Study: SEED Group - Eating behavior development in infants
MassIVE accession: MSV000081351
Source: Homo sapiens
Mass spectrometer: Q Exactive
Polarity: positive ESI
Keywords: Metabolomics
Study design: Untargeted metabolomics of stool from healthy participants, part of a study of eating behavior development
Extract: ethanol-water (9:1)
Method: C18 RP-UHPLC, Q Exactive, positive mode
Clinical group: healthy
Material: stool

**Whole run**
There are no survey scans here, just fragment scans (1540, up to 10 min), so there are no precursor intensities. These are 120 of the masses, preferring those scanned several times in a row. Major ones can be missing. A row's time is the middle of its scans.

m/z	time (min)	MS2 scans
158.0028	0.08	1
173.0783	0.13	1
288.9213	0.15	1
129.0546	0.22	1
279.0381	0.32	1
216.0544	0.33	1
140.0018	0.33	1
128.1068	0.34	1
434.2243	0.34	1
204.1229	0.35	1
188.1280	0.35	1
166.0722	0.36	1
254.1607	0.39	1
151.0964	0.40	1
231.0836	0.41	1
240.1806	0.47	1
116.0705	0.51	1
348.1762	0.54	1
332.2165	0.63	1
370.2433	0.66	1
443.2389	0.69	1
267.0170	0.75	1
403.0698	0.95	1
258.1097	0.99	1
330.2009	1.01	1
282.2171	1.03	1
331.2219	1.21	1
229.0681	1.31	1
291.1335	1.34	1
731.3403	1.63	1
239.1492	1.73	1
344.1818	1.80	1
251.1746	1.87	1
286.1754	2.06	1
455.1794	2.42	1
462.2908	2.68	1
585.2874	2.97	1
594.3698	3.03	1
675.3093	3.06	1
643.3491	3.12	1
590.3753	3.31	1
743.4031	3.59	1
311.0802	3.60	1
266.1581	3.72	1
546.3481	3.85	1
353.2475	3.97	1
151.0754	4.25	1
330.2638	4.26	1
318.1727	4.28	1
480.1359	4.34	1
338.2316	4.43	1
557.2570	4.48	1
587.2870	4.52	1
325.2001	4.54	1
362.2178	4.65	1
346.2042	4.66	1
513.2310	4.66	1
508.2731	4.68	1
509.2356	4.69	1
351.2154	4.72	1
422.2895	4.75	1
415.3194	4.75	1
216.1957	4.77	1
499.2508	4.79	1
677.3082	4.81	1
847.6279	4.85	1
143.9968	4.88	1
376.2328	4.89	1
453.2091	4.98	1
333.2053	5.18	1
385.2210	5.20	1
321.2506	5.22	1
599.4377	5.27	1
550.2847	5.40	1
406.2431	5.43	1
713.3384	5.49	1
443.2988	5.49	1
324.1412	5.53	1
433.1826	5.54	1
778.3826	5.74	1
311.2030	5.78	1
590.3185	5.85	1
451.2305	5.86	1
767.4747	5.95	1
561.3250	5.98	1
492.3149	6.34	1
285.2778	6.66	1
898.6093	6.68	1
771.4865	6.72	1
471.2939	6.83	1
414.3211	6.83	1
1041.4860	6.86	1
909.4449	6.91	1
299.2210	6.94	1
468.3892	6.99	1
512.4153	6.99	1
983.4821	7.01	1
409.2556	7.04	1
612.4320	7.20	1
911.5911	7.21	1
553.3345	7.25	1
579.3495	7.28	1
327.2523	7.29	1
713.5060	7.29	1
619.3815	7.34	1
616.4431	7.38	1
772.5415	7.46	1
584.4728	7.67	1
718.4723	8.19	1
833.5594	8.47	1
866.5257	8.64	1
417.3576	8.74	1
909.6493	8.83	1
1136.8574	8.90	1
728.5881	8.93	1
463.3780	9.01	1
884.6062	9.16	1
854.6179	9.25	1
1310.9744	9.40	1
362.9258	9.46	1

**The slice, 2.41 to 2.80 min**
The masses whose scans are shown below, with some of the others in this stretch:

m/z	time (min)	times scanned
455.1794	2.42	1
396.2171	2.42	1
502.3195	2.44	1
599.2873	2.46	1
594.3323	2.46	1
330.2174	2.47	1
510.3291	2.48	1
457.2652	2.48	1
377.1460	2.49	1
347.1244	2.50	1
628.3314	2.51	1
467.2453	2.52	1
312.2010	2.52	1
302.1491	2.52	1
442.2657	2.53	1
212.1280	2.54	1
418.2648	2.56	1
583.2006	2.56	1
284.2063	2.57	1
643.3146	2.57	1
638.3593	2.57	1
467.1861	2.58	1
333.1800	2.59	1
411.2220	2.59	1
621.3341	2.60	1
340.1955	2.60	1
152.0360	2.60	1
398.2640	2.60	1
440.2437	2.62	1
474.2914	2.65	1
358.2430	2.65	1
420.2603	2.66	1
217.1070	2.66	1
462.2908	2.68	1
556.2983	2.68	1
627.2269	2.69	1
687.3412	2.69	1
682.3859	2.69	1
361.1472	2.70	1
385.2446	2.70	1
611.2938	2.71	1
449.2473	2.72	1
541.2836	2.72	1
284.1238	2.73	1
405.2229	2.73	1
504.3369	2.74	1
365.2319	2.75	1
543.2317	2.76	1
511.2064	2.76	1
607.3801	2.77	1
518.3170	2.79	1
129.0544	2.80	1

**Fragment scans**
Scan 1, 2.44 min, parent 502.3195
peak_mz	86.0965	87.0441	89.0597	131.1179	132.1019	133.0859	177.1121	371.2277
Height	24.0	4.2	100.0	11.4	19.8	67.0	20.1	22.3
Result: Best ion formula, uncertain: C22H48NO11+. A better scan would help confirm this. (p = 0.56).
Assigned peaks:
  371.2277 C16H35O9+ (C6H13NO2 lost)
  177.1121 C8H17O4+
  89.0597 C4H9O2+
  87.0441 C4H7O2+

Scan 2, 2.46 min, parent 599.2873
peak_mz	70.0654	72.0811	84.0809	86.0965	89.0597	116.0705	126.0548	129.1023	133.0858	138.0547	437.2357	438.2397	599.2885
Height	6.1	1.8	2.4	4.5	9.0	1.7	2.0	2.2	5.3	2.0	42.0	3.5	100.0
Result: Mass differences fit C6H10O5 to 437.2357. By mass alone: 89.0597 C4H9O2+, 86.0965 C5H12N+, 84.0809 C5H10N+, 70.0654 C4H8N+.

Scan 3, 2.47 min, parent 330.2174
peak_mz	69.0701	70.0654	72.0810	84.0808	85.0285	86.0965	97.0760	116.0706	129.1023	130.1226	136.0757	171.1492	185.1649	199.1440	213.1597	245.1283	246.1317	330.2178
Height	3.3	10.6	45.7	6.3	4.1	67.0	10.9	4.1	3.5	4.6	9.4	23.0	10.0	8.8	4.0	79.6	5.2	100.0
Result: By mass alone: 116.0706 C5H10NO2+, 97.0760 C5H9N2+, 86.0965 C5H12N+, 85.0285 C4H5O2+, 84.0808 C5H10N+, 72.0810 C4H10N+, 70.0654 C4H8N+. Candidate ion formulas, none certain: C19H28N3O2+ 0.33.

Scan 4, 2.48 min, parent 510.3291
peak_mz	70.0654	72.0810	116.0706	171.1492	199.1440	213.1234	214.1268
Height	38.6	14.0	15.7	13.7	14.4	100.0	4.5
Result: Likely CC(C)C(N)C(=O)NC(C(=O)NC(C(=O)N1CCCC1C(=O)N1CCCC1C(=O)O)C(C)C)C(C)C or a close isomer (C25H43N5O6, [M+H]+). (p = 0.79). Class: Polypeptides.
Assigned peaks:
  213.1234 C10H17N2O3+
  199.1440 C10H19N2O2+
  171.1492 C9H19N2O+
  116.0706 C5H10NO2+
  72.0810 C4H10N+
  70.0654 C4H8N+

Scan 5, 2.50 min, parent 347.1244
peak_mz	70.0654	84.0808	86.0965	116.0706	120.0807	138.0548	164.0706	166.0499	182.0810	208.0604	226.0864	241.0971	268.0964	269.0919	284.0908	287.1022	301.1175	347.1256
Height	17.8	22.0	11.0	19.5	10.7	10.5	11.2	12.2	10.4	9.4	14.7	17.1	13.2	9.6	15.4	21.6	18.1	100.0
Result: Best ion formula, uncertain: C17H19N2O6+. (p = 0.59).
Assigned peaks:
  347.1256 C17H19N2O6+ (precursor)
  301.1175 C16H17N2O4+ (CH2O2 lost)
  287.1022 C15H15N2O4+ (C2H4O2 lost)
  284.0908 C16H14NO4+ (CH5NO2 lost)
  269.0919 C15H13N2O3+ (C2H6O3 lost)
  268.0964 C16H14NO3+ (CH5NO3 lost)
  241.0971 C14H13N2O2+ (C3H6O4 lost)
  226.0864 C14H12NO2+ (C3H7NO4 lost)
  208.0604 C10H10NO4+ (C7H9NO2 lost)
  182.0810 C9H12NO3+ (C8H7NO3 lost)
  166.0499 C8H8NO3+ (C9H11NO3 lost)
  164.0706 C9H10NO2+ (C8H9NO4 lost)
  138.0548 C7H8NO2+
  120.0807 C8H10N+
  116.0706 C5H10NO2+
  86.0965 C5H12N+
  84.0808 C5H10N+
  70.0654 C4H8N+

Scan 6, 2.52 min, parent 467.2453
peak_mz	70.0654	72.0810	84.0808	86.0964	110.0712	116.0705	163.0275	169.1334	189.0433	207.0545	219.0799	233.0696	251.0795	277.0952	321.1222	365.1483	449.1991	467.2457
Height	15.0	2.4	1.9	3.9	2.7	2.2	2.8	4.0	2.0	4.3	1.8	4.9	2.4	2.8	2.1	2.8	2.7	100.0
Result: By mass alone: 116.0705 C5H10NO2+, 86.0964 C5H12N+, 84.0808 C5H10N+, 72.0810 C4H10N+, 70.0654 C4H8N+.

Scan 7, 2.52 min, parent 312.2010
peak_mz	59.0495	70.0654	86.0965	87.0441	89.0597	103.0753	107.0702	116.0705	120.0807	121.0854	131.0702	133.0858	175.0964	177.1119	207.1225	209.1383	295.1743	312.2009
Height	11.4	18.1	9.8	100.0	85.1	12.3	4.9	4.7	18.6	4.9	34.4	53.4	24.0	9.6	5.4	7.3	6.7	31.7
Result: C13H30NO7+; most likely C13H26O7 as [M+NH4]+. No structure assigned. (p = 0.78).
Assigned peaks:
  312.2009 C13H30NO7+ (precursor)
  295.1743 C13H27O7+ (NH3 lost)
  209.1383 C9H21O5+ (C4H9NO2 lost)
  207.1225 C9H19O5+ (C4H11NO2 lost)
  177.1119 C8H17O4+ (C5H13NO3 lost)
  131.0702 C6H11O3+
  107.0702 C4H11O3+
  103.0753 C5H11O2+
  89.0597 C4H9O2+
  87.0441 C4H7O2+
  59.0495 C3H7O+
Candidates for C13H26O7 [M+NH4]+, with the chance of each:
  COCCOCCOCCOCCOCCC(=O)OC: 0.29
  OCCOCCOCCOCCOCCOCC1CO1: 0.04
  COCCOCCOCCOCCOCCOCC=O: 0.04
  none of these: 0.63

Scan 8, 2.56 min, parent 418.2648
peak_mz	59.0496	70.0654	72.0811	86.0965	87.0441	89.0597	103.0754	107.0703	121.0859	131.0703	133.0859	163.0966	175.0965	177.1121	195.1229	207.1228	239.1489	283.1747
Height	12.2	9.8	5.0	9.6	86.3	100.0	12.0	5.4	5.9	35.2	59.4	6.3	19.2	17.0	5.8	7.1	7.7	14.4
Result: C17H40NO10+; most likely C17H36O10 as [M+NH4]+. No structure assigned. (p = 0.80).
Assigned peaks:
  283.1747 C12H27O7+ (C5H13NO3 lost)
  239.1489 C10H23O6+ (C7H17NO4 lost)
  207.1228 C9H19O5+
  195.1229 C8H19O5+
  177.1121 C8H17O4+
  175.0965 C8H15O4+
  163.0966 C7H15O4+
  131.0703 C6H11O3+
  107.0703 C4H11O3+
  103.0754 C5H11O2+
  89.0597 C4H9O2+
  87.0441 C4H7O2+
  59.0496 C3H7O+

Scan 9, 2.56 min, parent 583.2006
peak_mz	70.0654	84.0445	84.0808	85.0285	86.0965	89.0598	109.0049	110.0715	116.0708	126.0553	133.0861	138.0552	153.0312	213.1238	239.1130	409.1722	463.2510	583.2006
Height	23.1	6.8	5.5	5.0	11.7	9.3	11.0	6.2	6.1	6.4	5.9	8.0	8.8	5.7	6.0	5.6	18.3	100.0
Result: By mass alone: 138.0552 C7H8NO2+, 126.0553 C6H8NO2+, 116.0708 C5H10NO2+, 89.0598 C4H9O2+, 86.0965 C5H12N+, 85.0285 C4H5O2+, 84.0808 C5H10N+, 84.0445 C4H6NO+, 70.0654 C4H8N+.

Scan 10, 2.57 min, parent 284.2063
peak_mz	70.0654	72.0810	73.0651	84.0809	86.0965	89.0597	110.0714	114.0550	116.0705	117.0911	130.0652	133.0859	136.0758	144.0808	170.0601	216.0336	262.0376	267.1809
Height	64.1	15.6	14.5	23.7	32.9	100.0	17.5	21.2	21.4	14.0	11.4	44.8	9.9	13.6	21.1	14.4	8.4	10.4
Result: Ion formula C12H30NO6+; adduct and structure open. (p = 0.93). Class: Organooxygen compounds. A better scan would help confirm this.
Assigned peaks:
  267.1809 C12H27O6+ (NH3 lost)
  117.0911 C6H13O2+
  89.0597 C4H9O2+
  73.0651 C4H9O+

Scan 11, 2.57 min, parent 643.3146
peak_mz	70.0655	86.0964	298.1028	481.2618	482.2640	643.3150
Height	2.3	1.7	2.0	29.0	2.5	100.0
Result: Best ion formula, uncertain: C26H52NaO16+. A better scan would help confirm this. (p = 0.68).
Assigned peaks:
  643.3150 C26H52NaO16+ (precursor)
  481.2618 C20H42NaO11+ (C6H10O5 lost)

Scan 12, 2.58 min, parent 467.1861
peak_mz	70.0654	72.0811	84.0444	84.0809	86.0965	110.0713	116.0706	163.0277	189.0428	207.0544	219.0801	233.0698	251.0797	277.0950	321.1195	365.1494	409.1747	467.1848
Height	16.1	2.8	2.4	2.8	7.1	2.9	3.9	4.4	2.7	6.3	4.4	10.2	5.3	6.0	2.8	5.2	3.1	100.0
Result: By mass alone: 116.0706 C5H10NO2+, 86.0965 C5H12N+, 84.0809 C5H10N+, 84.0444 C4H6NO+, 72.0811 C4H10N+, 70.0654 C4H8N+.

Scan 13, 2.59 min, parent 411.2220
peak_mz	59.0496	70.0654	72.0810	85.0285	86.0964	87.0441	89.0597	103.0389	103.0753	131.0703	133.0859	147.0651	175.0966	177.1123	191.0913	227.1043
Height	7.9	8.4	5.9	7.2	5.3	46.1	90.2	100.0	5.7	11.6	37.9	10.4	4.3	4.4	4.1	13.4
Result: C18H35O10+; most likely C18H34O10 as [M+H]+. No structure assigned. (p = 0.90).
Assigned peaks:
  191.0913 C8H15O5+
  177.1123 C8H17O4+
  175.0966 C8H15O4+
  147.0651 C6H11O4+
  131.0703 C6H11O3+
  103.0753 C5H11O2+
  103.0389 C4H7O3+
  89.0597 C4H9O2+
  87.0441 C4H7O2+
  85.0285 C4H5O2+
  59.0496 C3H7O+
Candidates for C18H34O10 [M+H]+, with the chance of each:
  O=C1COCCOCCOCCOCCOCCOCCOCCOCCO1 (in silico): 0.15
  none of these: 0.85

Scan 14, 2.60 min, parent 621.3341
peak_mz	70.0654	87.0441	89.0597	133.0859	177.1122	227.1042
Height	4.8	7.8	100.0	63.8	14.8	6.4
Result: C26H53O16+; most likely C26H52O16 as [M+H]+. No structure assigned. (p = 0.89). Class: Organooxygen compounds.
Assigned peaks:
  177.1122 C8H17O4+
  89.0597 C4H9O2+
  87.0441 C4H7O2+
Candidates for C26H52O16 [M+H]+, with the chance of each:
  OCCOCCOCCOCCOCCOCCOCCOCCOCCOCCOC1OC(CO)C(O)C(O)C1O (in silico): 0.19
  OCCOCCOCCOCCOCCOCCOCCOCCOCCOCCOCC1OC(O)C(O)C(O)C1O: 0.03
  none of these: 0.78

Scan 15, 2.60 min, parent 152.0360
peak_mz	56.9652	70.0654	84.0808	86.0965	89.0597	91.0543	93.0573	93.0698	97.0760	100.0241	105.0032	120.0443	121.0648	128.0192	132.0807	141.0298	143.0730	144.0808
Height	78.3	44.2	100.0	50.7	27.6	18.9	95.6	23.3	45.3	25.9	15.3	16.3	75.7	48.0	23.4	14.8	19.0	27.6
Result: By mass alone: 89.0597 C4H9O2+, 70.0654 C4H8N+.

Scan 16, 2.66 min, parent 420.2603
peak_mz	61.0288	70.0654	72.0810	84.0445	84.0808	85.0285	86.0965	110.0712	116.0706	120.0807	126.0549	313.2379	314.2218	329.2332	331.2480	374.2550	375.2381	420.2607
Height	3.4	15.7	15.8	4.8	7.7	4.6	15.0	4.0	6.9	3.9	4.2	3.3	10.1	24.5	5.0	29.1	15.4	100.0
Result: Mass differences fit CH3NO to 375.2381, CH2O2 to 374.2550. By mass alone: 120.0807 C8H10N+, 116.0706 C5H10NO2+, 86.0965 C5H12N+, 85.0285 C4H5O2+, 84.0808 C5H10N+, 84.0445 C4H6NO+, 72.0810 C4H10N+, 70.0654 C4H8N+, 61.0288 C2H5O2+.

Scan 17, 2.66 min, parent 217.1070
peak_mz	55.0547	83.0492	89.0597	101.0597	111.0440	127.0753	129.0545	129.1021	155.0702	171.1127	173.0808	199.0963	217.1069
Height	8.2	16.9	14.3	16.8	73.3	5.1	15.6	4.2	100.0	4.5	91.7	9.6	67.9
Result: [M+H]+ of C10H16O5; best candidate, uncertain: Lactone G (AA-DEG), O=C1CCCCC(=O)OCCOCCO1. (p = 0.63).
Assigned peaks:
  217.1069 C10H17O5+ (precursor)
  199.0963 C10H15O4+ (H2O lost)
  173.0808 C8H13O4+ (C2H4O lost)
  155.0702 C8H11O3+ (C2H6O2 lost)
  129.0545 C6H9O3+ (C4H8O2 lost)
  127.0753 C7H11O2+ (C3H6O3 lost)
  111.0440 C6H7O2+ (C4H10O3 lost)
  101.0597 C5H9O2+ (C5H8O3 lost)
  89.0597 C4H9O2+ (C6H8O3 lost)
  83.0492 C5H7O+ (C5H10O4 lost)
  55.0547 C4H7+ (C6H10O5 lost)
Candidates for C10H16O5 [M+H]+, with the chance of each:
  Lactone G (AA-DEG), O=C1CCCCC(=O)OCCOCCO1: 0.63
  none of these: 0.37

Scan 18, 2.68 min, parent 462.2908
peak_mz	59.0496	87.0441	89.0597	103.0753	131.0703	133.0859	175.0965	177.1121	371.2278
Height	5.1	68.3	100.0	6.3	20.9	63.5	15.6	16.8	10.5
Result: Tentatively OCCOCCOCCOCCOCCOCCOCCOCCOCCOCO or a related isomer (C19H40O11, [M+NH4]+). (p = 0.51).
Assigned peaks:
  371.2278 C16H35O9+ (C3H9NO2 lost)
  177.1121 C8H17O4+
  175.0965 C8H15O4+
  131.0703 C6H11O3+
  103.0753 C5H11O2+
  89.0597 C4H9O2+
  87.0441 C4H7O2+
  59.0496 C3H7O+

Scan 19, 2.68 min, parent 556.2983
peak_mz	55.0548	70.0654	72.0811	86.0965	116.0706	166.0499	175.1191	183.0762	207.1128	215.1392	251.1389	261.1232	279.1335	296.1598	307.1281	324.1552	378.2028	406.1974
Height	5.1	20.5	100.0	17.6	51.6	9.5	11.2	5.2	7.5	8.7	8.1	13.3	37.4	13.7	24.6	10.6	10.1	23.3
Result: C25H42N5O9+; most likely C25H41N5O9 as [M+H]+. No structure assigned. A better scan would help confirm this. (p = 0.80).
Assigned peaks:
  406.1974 C20H28N3O6+ (C5H14N2O3 lost)
  378.2028 C19H28N3O5+ (C6H14N2O4 lost)
  324.1552 C15H22N3O5+
  307.1281 C15H19N2O5+
  296.1598 C14H22N3O4+
  279.1335 C14H19N2O4+
  261.1232 C14H17N2O3+
  251.1389 C13H19N2O3+
  215.1392 C10H19N2O3+
  207.1128 C11H15N2O2+
  183.0762 C8H11N2O3+
  175.1191 C6H15N4O2+
  166.0499 C8H8NO3+
  116.0706 C5H10NO2+
  86.0965 C5H12N+
  72.0811 C4H10N+
  70.0654 C4H8N+
  55.0548 C4H7+
Candidates for C25H41N5O9 [M+H]+, with the chance of each:
  CC(=O)NC(C(=O)NC(C(=O)NC(C(=O)N1CCCC1C(=O)N1CCCC1C(=O)O)C(C)C)C(C)O)C(C)O (in silico): 0.14
  none of these: 0.86

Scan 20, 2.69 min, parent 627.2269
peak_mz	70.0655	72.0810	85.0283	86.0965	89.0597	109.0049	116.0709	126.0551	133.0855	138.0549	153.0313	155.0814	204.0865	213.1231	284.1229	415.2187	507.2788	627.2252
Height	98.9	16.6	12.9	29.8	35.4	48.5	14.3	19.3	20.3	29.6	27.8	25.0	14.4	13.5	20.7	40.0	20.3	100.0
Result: By mass alone: 126.0551 C6H8NO2+, 116.0709 C5H10NO2+, 89.0597 C4H9O2+, 86.0965 C5H12N+, 85.0283 C4H5O2+, 72.0810 C4H10N+, 70.0655 C4H8N+.

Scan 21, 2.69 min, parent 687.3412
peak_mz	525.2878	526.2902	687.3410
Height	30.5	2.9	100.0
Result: C28H56NaO17+; most likely C28H56O17 as [M+Na]+. No structure assigned. (p = 0.78).
Assigned peaks:
  687.3410 C28H56NaO17+ (precursor)
  525.2878 C22H46NaO12+ (C6H10O5 lost)
Candidates for C28H56O17 [M+Na]+, with the chance of each:
  OCCOCCOCCOCCOCCOCCOCCOCCOCCOCCOCCOC1OC(CO)C(O)C(O)C1O (in silico): 0.18
  none of these: 0.82

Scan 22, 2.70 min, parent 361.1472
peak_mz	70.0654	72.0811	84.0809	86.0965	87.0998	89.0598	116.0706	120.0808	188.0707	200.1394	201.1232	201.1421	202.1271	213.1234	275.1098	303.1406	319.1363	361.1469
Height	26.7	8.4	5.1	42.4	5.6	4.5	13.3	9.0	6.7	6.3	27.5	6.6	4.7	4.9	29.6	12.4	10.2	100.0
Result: Mass differences fit C2H2O to 319.1363. By mass alone: 120.0808 C8H10N+, 116.0706 C5H10NO2+, 89.0598 C4H9O2+, 86.0965 C5H12N+, 84.0809 C5H10N+, 72.0811 C4H10N+, 70.0654 C4H8N+.

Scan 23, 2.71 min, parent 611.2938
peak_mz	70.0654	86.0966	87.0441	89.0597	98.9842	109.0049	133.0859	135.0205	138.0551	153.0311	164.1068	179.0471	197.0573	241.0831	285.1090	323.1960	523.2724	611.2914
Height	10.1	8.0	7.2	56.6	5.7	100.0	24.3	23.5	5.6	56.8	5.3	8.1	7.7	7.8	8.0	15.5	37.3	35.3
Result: By mass alone: 138.0551 C7H8NO2+, 89.0597 C4H9O2+, 87.0441 C4H7O2+, 86.0966 C5H12N+, 70.0654 C4H8N+.

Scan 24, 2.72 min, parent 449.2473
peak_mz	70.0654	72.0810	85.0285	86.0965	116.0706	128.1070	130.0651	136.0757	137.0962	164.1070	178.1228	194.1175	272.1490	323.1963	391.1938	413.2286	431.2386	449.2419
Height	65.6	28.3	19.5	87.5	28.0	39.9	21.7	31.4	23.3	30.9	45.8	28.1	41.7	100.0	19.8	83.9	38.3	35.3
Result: Best ion formula, uncertain: C20H37N2O9+. A better scan would help confirm this. (p = 0.70).
Assigned peaks:
  431.2386 C20H35N2O8+ (H2O lost)
  413.2286 C20H33N2O7+ (2 H2O lost)
  323.1963 C17H27N2O4+
  272.1490 C13H22NO5+ (C7H15NO4 lost)
  194.1175 C11H16NO2+
  178.1228 C11H16NO+
  164.1070 C10H14NO+
  137.0962 C9H13O+
  136.0757 C8H10NO+
  130.0651 C9H8N+
  128.1070 C7H14NO+
  116.0706 C5H10NO2+
  86.0965 C5H12N+
  85.0285 C4H5O2+
  72.0810 C4H10N+
  70.0654 C4H8N+

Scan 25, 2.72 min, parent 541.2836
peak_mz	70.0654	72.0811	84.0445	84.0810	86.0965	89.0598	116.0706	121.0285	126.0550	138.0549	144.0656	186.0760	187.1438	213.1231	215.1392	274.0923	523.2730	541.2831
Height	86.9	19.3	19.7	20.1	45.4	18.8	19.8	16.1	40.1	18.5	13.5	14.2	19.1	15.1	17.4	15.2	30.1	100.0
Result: Mass differences fit H2O to 523.2730. By mass alone: 144.0656 C6H10NO3+, 116.0706 C5H10NO2+, 89.0598 C4H9O2+, 86.0965 C5H12N+, 84.0810 C5H10N+, 84.0445 C4H6NO+, 72.0811 C4H10N+, 70.0654 C4H8N+.

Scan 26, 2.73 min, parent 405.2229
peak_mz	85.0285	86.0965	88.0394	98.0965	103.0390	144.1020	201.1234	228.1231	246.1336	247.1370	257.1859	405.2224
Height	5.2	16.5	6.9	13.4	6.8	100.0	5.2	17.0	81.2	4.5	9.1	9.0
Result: C18H33N2O8+; most likely C18H32N2O8 as [M+H]+. No structure assigned. (p = 0.80). Class: Carboxylic acids and derivatives.
Assigned peaks:
  405.2224 C18H33N2O8+ (precursor)
  257.1859 C13H25N2O3+ (C5H8O5 lost)
  246.1336 C11H20NO5+ (C7H13NO3 lost)
  228.1231 C11H18NO4+ (C7H15NO4 lost)
  201.1234 C9H17N2O3+
  144.1020 C7H14NO2+
  103.0390 C4H7O3+
  98.0965 C6H12N+
  88.0394 C3H6NO2+
  86.0965 C5H12N+
  85.0285 C4H5O2+

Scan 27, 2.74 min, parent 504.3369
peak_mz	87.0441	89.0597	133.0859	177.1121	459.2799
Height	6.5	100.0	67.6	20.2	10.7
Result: [M+NH4]+ of C22H46O11; best candidate, uncertain: CCOCCOCCOCCOCCOCCOCCOCCOCCOCCOCCO. (p = 0.64). Class: Organooxygen compounds.
Assigned peaks:
  459.2799 C20H43O11+ (C2H7N lost)
  177.1121 C8H17O4+
  89.0597 C4H9O2+
  87.0441 C4H7O2+
Candidates for C22H46O11 [M+NH4]+, with the chance of each:
  CCOCCOCCOCCOCCOCCOCCOCCOCCOCCOCCO: 0.64
  OCCOCCOCCOCCOCCCCOCCOCCOCCOCCOCCO: 0.03
  none of these: 0.33

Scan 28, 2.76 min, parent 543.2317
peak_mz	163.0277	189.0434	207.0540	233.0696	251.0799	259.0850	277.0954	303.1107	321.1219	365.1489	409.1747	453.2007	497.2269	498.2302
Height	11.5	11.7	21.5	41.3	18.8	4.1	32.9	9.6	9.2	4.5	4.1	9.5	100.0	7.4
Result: Best ion formula, uncertain: C26H36N2NaO9+. Another ion of the same compound would help confirm this. (p = 0.61).
Assigned peaks:
  497.2269 C25H34N2NaO7+ (CH2O2 lost)
  365.1489 C19H22N2NaO4+ (C7H14O5 lost)
  321.1219 C17H18N2NaO3+
  303.1107 C17H16N2NaO2+
  277.0954 C15H14N2NaO2+
  259.0850 C15H12N2NaO+
  251.0799 C13H12N2NaO2+
  207.0540 C11H8N2NaO+
  189.0434 C11H6N2Na+

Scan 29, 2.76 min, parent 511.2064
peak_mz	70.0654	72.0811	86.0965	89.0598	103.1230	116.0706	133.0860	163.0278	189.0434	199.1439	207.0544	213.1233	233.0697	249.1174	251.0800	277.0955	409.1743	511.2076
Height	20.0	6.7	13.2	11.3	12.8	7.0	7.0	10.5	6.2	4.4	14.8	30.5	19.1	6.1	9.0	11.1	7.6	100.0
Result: By mass alone: 116.0706 C5H10NO2+, 103.1230 C5H15N2+, 89.0598 C4H9O2+, 86.0965 C5H12N+, 72.0811 C4H10N+, 70.0654 C4H8N+.

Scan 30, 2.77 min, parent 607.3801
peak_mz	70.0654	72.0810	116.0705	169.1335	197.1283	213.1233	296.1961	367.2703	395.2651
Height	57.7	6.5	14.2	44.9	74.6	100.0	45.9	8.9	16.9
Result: Tentatively CC(C)C(NC(=O)C1CCCN1)C(=O)NC(C(=O)NC(C(=O)N1CCCC1C(=O)N1CCCC1C(=O)O)C(C)C)C(C)C or a related isomer (C30H50N6O7, [M+H]+). (p = 0.62). Class: Polypeptides.
Assigned peaks:
  395.2651 C20H35N4O4+
  296.1961 C15H26N3O3+
  213.1233 C10H17N2O3+
  197.1283 C10H17N2O2+
  169.1335 C9H17N2O+
  116.0705 C5H10NO2+
  72.0810 C4H10N+
  70.0654 C4H8N+

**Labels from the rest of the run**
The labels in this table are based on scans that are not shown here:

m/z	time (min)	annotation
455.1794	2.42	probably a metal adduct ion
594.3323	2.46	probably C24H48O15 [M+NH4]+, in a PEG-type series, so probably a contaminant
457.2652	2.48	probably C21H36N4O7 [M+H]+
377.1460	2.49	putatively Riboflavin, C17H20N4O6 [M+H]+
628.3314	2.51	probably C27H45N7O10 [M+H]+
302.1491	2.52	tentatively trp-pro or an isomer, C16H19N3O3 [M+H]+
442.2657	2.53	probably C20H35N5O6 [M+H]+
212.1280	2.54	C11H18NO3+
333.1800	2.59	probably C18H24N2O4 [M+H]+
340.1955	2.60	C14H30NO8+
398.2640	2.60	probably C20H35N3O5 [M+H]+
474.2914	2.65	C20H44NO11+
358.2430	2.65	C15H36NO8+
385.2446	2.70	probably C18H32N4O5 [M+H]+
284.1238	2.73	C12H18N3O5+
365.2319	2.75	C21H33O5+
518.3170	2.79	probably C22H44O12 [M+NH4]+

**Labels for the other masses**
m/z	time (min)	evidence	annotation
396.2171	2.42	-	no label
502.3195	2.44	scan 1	tentatively C22H48NO11+
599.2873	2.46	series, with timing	probably [M+Na]+ of the molecule that gives 594.3323 (C24H48O15), in a PEG-type series, so probably a contaminant
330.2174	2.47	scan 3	no label
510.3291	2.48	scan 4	likely CC(C)C(N)C(=O)NC(C(=O)NC(C(=O)N1CCCC1C(=O)N1CCCC1C(=O)O)C(C)C)C(C)C or an isomer, C25H43N5O6 [M+H]+
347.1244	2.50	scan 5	tentatively C17H19N2O6+
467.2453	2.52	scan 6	no label
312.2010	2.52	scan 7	probably C13H26O7 [M+NH4]+
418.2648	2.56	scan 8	probably C17H36O10 [M+NH4]+, in a PEG-type series, so probably a contaminant
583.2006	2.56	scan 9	no label
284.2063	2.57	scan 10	probably C12H30NO6+
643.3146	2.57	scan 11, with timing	probably [M+Na]+ of the molecule that gives 621.3341 (C26H52O16)
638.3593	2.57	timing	probably [M+NH4]+ of the molecule that gives 621.3341 (C26H52O16)
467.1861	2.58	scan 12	no label
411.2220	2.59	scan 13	probably C18H34O10 [M+H]+
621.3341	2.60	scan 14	probably C26H52O16 [M+H]+
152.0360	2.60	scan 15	no label
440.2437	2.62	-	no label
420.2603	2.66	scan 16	no label
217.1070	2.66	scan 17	tentatively Lactone G (AA-DEG), C10H16O5 [M+H]+, usually a lab contaminant
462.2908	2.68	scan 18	tentatively OCCOCCOCCOCCOCCOCCOCCOCCOCCOCO or an isomer, C19H40O11 [M+NH4]+, usually a lab contaminant
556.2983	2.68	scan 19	probably C25H41N5O9 [M+H]+
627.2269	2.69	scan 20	no label
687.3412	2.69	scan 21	probably C28H56O17 [M+Na]+, in a PEG-type series, so probably a contaminant
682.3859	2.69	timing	probably [M+NH4]+ of the molecule that gives 687.3412 (C28H56O17), in a PEG-type series, so probably a contaminant
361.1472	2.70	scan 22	no label
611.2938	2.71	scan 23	no label
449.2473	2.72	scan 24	tentatively C20H37N2O9+
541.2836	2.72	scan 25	no label
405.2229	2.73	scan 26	probably C18H32N2O8 [M+H]+
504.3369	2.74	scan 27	tentatively CCOCCOCCOCCOCCOCCOCCOCCOCCOCCOCCO, C22H46O11 [M+NH4]+, usually a lab contaminant
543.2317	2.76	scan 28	tentatively C26H36N2NaO9+
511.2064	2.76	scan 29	no label
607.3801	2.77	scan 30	tentatively CC(C)C(NC(=O)C1CCCN1)C(=O)NC(C(=O)NC(C(=O)N1CCCC1C(=O)N1CCCC1C(=O)O)C(C)C)C(C)C or an isomer, C30H50N6O7 [M+H]+
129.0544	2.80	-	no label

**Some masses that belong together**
- At 2.46 min, 2 masses probably come from one molecule, C24H48O15, in a PEG-type series, so probably a contaminant: 594.3323 [M+NH4]+ and 599.2873 [M+Na]+.
- At 2.60 min, 3 masses probably come from one molecule, C26H52O16: 621.3341 [M+H]+, 643.3146 [M+Na]+ and 638.3593 [M+NH4]+.
- At 2.69 min, 2 masses probably come from one molecule, C28H56O17, in a PEG-type series, so probably a contaminant: 687.3412 [M+Na]+ and 682.3859 [M+NH4]+.